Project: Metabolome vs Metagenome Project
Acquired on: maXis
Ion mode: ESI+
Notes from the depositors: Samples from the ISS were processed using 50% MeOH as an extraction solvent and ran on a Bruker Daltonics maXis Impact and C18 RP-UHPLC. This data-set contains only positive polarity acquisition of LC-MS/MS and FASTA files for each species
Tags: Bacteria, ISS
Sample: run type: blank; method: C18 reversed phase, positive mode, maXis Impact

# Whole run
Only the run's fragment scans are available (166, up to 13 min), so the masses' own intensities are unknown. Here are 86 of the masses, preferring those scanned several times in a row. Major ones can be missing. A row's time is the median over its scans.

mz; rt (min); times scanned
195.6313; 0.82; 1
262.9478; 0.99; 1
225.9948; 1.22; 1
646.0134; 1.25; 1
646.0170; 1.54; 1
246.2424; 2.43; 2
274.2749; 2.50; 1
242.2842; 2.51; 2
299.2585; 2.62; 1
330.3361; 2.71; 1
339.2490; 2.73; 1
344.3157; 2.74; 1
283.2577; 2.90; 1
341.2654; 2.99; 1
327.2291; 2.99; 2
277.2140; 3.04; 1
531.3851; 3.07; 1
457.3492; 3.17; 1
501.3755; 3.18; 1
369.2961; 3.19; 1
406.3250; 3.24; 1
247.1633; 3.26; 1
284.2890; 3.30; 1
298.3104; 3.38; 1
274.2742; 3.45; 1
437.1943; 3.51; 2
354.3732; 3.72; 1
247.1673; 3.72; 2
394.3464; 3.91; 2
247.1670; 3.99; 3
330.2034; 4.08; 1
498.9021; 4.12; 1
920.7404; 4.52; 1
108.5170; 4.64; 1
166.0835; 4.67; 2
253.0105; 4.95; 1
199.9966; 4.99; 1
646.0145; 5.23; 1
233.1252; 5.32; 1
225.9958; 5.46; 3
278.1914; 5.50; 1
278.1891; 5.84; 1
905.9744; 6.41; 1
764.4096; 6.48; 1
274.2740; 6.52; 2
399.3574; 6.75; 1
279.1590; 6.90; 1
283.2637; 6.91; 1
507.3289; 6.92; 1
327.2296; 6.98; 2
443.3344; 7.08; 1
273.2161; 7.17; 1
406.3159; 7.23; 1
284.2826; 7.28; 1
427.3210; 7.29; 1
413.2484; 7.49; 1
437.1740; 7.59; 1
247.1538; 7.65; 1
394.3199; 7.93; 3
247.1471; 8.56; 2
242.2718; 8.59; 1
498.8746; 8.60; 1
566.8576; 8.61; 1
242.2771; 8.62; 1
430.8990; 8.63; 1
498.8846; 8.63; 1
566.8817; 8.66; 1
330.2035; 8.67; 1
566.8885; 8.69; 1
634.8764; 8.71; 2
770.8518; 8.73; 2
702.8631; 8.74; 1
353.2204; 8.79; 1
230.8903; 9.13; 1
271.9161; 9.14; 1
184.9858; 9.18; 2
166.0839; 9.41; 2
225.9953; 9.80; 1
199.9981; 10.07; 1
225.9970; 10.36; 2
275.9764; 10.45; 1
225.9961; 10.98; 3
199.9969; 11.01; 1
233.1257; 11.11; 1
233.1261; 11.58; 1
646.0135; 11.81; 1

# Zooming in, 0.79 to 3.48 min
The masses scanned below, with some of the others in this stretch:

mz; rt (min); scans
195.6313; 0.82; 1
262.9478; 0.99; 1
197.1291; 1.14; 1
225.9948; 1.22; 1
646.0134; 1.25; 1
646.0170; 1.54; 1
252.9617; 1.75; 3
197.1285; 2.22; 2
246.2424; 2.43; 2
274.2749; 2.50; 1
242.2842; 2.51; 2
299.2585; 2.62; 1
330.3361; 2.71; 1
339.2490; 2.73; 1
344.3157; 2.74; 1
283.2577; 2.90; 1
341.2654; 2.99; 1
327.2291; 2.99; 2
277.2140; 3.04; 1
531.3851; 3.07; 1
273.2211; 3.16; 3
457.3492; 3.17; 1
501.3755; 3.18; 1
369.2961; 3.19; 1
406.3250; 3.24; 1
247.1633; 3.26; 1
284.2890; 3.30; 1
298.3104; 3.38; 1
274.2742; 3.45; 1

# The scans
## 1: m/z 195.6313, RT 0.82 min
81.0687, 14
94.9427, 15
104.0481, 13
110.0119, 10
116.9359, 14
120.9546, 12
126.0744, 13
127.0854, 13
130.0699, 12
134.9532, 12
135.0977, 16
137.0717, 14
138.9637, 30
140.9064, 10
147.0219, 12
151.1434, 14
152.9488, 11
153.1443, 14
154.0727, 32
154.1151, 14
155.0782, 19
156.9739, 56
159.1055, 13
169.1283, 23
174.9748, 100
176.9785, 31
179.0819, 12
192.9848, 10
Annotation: Unknown.

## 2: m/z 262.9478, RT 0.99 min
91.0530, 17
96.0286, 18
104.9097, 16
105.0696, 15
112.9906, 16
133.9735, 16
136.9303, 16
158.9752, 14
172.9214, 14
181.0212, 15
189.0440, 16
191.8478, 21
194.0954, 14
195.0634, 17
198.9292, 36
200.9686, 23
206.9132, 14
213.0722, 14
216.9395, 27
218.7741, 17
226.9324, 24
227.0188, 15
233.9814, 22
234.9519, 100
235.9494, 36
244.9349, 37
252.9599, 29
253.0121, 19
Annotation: Likely inorganic or metal-containing ion.

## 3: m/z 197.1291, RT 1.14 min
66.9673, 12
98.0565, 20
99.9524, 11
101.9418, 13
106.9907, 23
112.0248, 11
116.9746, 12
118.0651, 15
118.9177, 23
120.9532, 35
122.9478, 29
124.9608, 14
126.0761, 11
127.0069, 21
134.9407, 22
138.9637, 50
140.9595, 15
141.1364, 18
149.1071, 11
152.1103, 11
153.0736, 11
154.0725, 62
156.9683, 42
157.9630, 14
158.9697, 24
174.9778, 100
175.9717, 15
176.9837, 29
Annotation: No annotation.

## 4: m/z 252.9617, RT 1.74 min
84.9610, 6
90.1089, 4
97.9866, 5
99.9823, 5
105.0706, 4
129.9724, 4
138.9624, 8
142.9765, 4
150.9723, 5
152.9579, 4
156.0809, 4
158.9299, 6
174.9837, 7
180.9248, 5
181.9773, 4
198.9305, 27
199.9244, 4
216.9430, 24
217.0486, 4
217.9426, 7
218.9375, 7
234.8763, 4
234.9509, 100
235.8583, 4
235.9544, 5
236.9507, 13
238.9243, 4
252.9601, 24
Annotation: Likely inorganic or metal-containing ion.

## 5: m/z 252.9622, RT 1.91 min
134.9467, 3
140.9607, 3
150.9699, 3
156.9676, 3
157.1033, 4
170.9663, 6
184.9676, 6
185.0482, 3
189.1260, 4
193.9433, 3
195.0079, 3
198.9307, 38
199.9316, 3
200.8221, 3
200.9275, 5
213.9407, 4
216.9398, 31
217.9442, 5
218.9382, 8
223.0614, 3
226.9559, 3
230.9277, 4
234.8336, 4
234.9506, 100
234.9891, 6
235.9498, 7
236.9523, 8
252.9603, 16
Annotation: Likely inorganic or metal-containing ion.

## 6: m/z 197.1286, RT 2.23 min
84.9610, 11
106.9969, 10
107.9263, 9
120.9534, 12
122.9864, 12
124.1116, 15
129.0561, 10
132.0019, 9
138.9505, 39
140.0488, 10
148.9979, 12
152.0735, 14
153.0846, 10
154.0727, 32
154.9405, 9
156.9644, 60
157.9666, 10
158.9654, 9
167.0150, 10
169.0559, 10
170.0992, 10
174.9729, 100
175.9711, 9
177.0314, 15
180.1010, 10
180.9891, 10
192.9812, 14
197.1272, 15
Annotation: Ion formula probably C10H17N2O2+. Some main peaks are unassigned, so the spectrum may be mixed.

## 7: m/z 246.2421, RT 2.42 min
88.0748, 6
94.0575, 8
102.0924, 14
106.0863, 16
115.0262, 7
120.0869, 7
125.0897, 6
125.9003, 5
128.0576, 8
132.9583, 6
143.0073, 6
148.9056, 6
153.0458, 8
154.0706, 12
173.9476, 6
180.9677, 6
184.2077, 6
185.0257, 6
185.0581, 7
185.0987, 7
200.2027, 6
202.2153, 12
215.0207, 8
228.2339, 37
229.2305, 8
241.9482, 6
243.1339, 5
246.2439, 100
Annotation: Ion formula probably C14H32NO2+.

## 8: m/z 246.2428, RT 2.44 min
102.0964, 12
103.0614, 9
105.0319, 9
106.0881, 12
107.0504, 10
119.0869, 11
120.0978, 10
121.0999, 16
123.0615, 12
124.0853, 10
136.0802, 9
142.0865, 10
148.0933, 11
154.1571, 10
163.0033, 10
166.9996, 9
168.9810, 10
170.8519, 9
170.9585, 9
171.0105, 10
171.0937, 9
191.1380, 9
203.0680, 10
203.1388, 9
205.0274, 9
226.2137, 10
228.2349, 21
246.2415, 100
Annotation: Ion formula probably C14H32NO2+.

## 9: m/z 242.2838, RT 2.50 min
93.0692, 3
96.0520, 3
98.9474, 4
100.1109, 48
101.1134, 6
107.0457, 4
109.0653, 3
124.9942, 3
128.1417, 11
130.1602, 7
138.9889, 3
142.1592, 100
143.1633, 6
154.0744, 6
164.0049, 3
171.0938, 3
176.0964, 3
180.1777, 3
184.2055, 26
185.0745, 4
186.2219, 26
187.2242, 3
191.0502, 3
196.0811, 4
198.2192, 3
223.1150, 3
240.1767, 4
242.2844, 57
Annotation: Tentatively Tetrabutylammonium, CCCC[N+](CCCC)(CCCC)CCCC (C16H36N, [M]+). Class: Organonitrogen compounds. This scan alone may not settle the call.
Possible structures (probability): 0.57 Tetrabutylammonium, CCCC[N+](CCCC)(CCCC)CCCC as [M]+; 0.06 dibutyl-ethyl-hexylazanium, CCCCCC[N+](CC)(CCCC)CCCC as [M]+; 0.06 Hexadecylamine, CCCCCCCCCCCCCCCCN as [M+H]+; 0.04 dibutyl-bis(2-methylpropyl)azanium, CCCC[N+](CCCC)(CC(C)C)CC(C)C as [M]+; 0.03 tributyl(2-methylpropyl)azanium, CCCC[N+](CCCC)(CCCC)CC(C)C as [M]+; 0.24 none of these
Peaks: 142.1592 C9H20N+; 184.2055 C12H26N+; 186.2219 C12H28N+; 242.2844 precursor

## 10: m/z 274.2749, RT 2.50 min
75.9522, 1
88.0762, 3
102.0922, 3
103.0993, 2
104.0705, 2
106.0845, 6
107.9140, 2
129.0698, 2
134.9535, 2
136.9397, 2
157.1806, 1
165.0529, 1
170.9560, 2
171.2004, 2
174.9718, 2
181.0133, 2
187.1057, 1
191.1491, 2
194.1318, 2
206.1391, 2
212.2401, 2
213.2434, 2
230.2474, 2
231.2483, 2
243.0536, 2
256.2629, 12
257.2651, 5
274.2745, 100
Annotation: Composition C16H36NO2+; not identified further.

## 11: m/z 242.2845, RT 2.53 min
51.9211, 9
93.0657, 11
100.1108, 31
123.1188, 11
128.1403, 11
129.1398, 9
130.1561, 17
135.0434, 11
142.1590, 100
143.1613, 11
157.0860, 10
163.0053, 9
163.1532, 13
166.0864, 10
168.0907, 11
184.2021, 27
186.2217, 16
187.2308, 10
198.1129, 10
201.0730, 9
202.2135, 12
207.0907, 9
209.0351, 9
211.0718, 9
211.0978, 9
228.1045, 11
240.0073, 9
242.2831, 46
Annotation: Tentatively Tetrabutylammonium, CCCC[N+](CCCC)(CCCC)CCCC (C16H36N, [M]+).

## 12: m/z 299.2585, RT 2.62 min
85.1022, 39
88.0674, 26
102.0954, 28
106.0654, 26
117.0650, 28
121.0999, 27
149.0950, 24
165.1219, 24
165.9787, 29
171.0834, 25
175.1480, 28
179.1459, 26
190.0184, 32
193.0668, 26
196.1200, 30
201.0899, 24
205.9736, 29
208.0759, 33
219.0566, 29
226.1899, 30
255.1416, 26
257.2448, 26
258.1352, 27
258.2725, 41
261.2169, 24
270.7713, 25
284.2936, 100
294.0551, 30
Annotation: Ion formula probably C18H35O3+. Some main peaks are unassigned, so the spectrum may be mixed.

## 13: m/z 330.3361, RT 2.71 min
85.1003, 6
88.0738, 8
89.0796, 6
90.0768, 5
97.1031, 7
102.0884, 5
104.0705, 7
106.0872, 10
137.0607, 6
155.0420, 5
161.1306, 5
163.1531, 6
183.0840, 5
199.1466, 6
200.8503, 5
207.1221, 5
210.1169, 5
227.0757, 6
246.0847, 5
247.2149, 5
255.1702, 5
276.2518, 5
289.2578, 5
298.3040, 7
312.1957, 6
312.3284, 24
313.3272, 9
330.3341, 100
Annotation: Ion formula probably C20H44NO2+.

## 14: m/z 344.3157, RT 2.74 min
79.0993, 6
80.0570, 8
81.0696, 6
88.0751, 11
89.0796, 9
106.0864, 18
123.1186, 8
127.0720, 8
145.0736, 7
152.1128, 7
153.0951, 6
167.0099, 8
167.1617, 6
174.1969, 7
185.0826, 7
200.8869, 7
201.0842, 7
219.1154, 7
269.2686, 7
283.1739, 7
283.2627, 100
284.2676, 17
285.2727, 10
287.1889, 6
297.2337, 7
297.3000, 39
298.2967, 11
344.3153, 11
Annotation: Ion C20H42NO3+, likely [M+H]+ of C20H41NO3; structure open. Class: Fatty Acyls.
Possible structures for C20H41NO3 [M+H]+ (probability): 0.37 N,N-bis(2-hydroxyethyl)hexadecanamide, CCCCCCCCCCCCCCCC(=O)N(CCO)CCO; 0.07 2-(2-aminoethoxy)ethyl hexadecanoate, CCCCCCCCCCCCCCCC(=O)OCCOCCN; 0.56 none of these
Peaks: 81.0696 C6H9+; 88.0751 C4H10NO+; 106.0864 C4H12NO2+; 283.2627 C18H35O2+; 344.3153 precursor

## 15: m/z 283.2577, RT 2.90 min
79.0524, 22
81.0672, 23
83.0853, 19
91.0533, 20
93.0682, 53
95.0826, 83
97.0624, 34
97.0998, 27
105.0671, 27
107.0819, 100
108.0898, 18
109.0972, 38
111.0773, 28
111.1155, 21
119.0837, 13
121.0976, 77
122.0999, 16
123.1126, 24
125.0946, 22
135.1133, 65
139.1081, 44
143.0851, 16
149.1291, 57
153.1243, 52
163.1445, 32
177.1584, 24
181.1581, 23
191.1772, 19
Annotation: Unknown.

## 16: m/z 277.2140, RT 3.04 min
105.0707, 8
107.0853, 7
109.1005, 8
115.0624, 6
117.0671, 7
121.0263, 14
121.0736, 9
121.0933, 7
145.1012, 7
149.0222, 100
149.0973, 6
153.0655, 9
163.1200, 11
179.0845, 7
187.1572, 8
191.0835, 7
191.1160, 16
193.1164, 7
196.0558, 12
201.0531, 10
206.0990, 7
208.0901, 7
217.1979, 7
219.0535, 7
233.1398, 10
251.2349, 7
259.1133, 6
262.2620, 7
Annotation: Not annotated.

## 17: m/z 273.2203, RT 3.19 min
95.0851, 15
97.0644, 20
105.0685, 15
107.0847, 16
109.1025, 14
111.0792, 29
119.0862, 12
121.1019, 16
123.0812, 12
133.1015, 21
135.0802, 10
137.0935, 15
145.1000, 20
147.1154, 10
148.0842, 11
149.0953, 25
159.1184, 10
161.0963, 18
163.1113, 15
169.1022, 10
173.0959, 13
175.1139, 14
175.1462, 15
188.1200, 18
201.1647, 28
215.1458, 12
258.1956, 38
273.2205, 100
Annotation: Ion formula probably C19H29O+.
Peaks: 95.0851 C7H11+; 97.0644 C6H9O+; 107.0847 C8H11+; 119.0862 C9H11+; 121.1019 C9H13+; 123.0812 C8H11O+; 133.1015 C10H13+; 135.0802 C9H11O+; 145.1000 C11H13+; 149.0953 C10H13O+; 161.0963 C11H13O+; 163.1113 C11H15O+; 173.0959 C12H13O+; 188.1200 C13H16O+•; 201.1647 C15H21+; 273.2205 precursor

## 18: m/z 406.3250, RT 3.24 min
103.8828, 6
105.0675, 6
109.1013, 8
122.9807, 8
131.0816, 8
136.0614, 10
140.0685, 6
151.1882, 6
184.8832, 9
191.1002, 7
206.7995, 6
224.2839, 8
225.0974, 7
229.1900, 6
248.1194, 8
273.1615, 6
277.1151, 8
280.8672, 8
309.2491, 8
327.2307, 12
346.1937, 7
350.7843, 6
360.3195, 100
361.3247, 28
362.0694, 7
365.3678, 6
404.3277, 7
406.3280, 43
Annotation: Precursor loses CH2O2 to 360.3195.

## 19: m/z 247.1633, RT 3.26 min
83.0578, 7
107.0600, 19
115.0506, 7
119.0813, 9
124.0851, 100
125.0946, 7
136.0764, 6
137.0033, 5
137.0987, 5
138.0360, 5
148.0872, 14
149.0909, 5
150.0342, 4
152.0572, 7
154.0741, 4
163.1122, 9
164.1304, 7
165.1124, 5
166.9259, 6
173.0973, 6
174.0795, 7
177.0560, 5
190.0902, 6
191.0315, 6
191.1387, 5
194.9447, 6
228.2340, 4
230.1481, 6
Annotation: Possibly a dimer of the ion at 124.0851.

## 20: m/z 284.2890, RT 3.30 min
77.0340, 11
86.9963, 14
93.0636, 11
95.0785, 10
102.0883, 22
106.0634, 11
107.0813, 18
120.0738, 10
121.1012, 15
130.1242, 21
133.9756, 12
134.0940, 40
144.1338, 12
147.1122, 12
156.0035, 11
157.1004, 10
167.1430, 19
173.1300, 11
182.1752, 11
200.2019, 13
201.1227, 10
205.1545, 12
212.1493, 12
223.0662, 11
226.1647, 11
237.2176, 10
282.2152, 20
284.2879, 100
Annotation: Not annotated.

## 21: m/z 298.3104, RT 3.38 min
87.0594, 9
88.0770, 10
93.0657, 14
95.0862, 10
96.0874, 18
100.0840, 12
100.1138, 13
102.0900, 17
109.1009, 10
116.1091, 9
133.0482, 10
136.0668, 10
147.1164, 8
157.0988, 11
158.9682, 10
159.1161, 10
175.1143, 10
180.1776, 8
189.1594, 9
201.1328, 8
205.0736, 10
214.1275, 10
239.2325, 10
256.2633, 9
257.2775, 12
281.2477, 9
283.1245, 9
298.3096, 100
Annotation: Ion formula probably C19H40NO+.

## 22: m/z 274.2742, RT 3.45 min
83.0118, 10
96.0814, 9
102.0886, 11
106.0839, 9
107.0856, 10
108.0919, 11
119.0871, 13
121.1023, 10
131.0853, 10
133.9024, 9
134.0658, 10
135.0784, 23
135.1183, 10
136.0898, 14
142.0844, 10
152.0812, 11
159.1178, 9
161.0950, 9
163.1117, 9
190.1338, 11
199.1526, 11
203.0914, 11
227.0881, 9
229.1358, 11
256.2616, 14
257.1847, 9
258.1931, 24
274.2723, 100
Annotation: Ion formula probably C16H36NO2+.

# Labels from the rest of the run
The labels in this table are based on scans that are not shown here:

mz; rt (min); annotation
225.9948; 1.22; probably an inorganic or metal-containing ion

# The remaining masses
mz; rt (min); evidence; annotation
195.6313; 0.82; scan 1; unknown
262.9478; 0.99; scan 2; probably an inorganic or metal-containing ion
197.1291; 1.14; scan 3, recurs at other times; unknown (perhaps background, or a peak's tail)
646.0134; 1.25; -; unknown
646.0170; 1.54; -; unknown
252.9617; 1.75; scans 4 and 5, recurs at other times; probably an inorganic or metal-containing ion (perhaps background, or a peak's tail)
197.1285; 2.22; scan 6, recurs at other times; tentatively C10H17N2O2+ (the spectrum may be mixed) (perhaps background, or a peak's tail)
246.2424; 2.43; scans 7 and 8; tentatively C14H32NO2+
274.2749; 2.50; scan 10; probably C16H36NO2+
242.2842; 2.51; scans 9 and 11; tentatively Tetrabutylammonium, C16H36N [M]+, usually a lab contaminant
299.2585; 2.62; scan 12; tentatively C18H35O3+ (the spectrum may be mixed)
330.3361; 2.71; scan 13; tentatively C20H44NO2+
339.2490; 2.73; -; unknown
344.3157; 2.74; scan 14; probably C20H41NO3 [M+H]+
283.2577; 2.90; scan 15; unknown
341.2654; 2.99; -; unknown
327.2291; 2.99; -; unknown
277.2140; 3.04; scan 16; unknown
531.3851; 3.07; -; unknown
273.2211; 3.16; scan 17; tentatively C19H29O+
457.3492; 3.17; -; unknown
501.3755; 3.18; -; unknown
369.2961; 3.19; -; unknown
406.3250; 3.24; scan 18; unknown
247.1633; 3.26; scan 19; unknown
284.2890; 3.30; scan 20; unknown
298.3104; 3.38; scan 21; tentatively C19H40NO+
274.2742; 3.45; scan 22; tentatively C16H36NO2+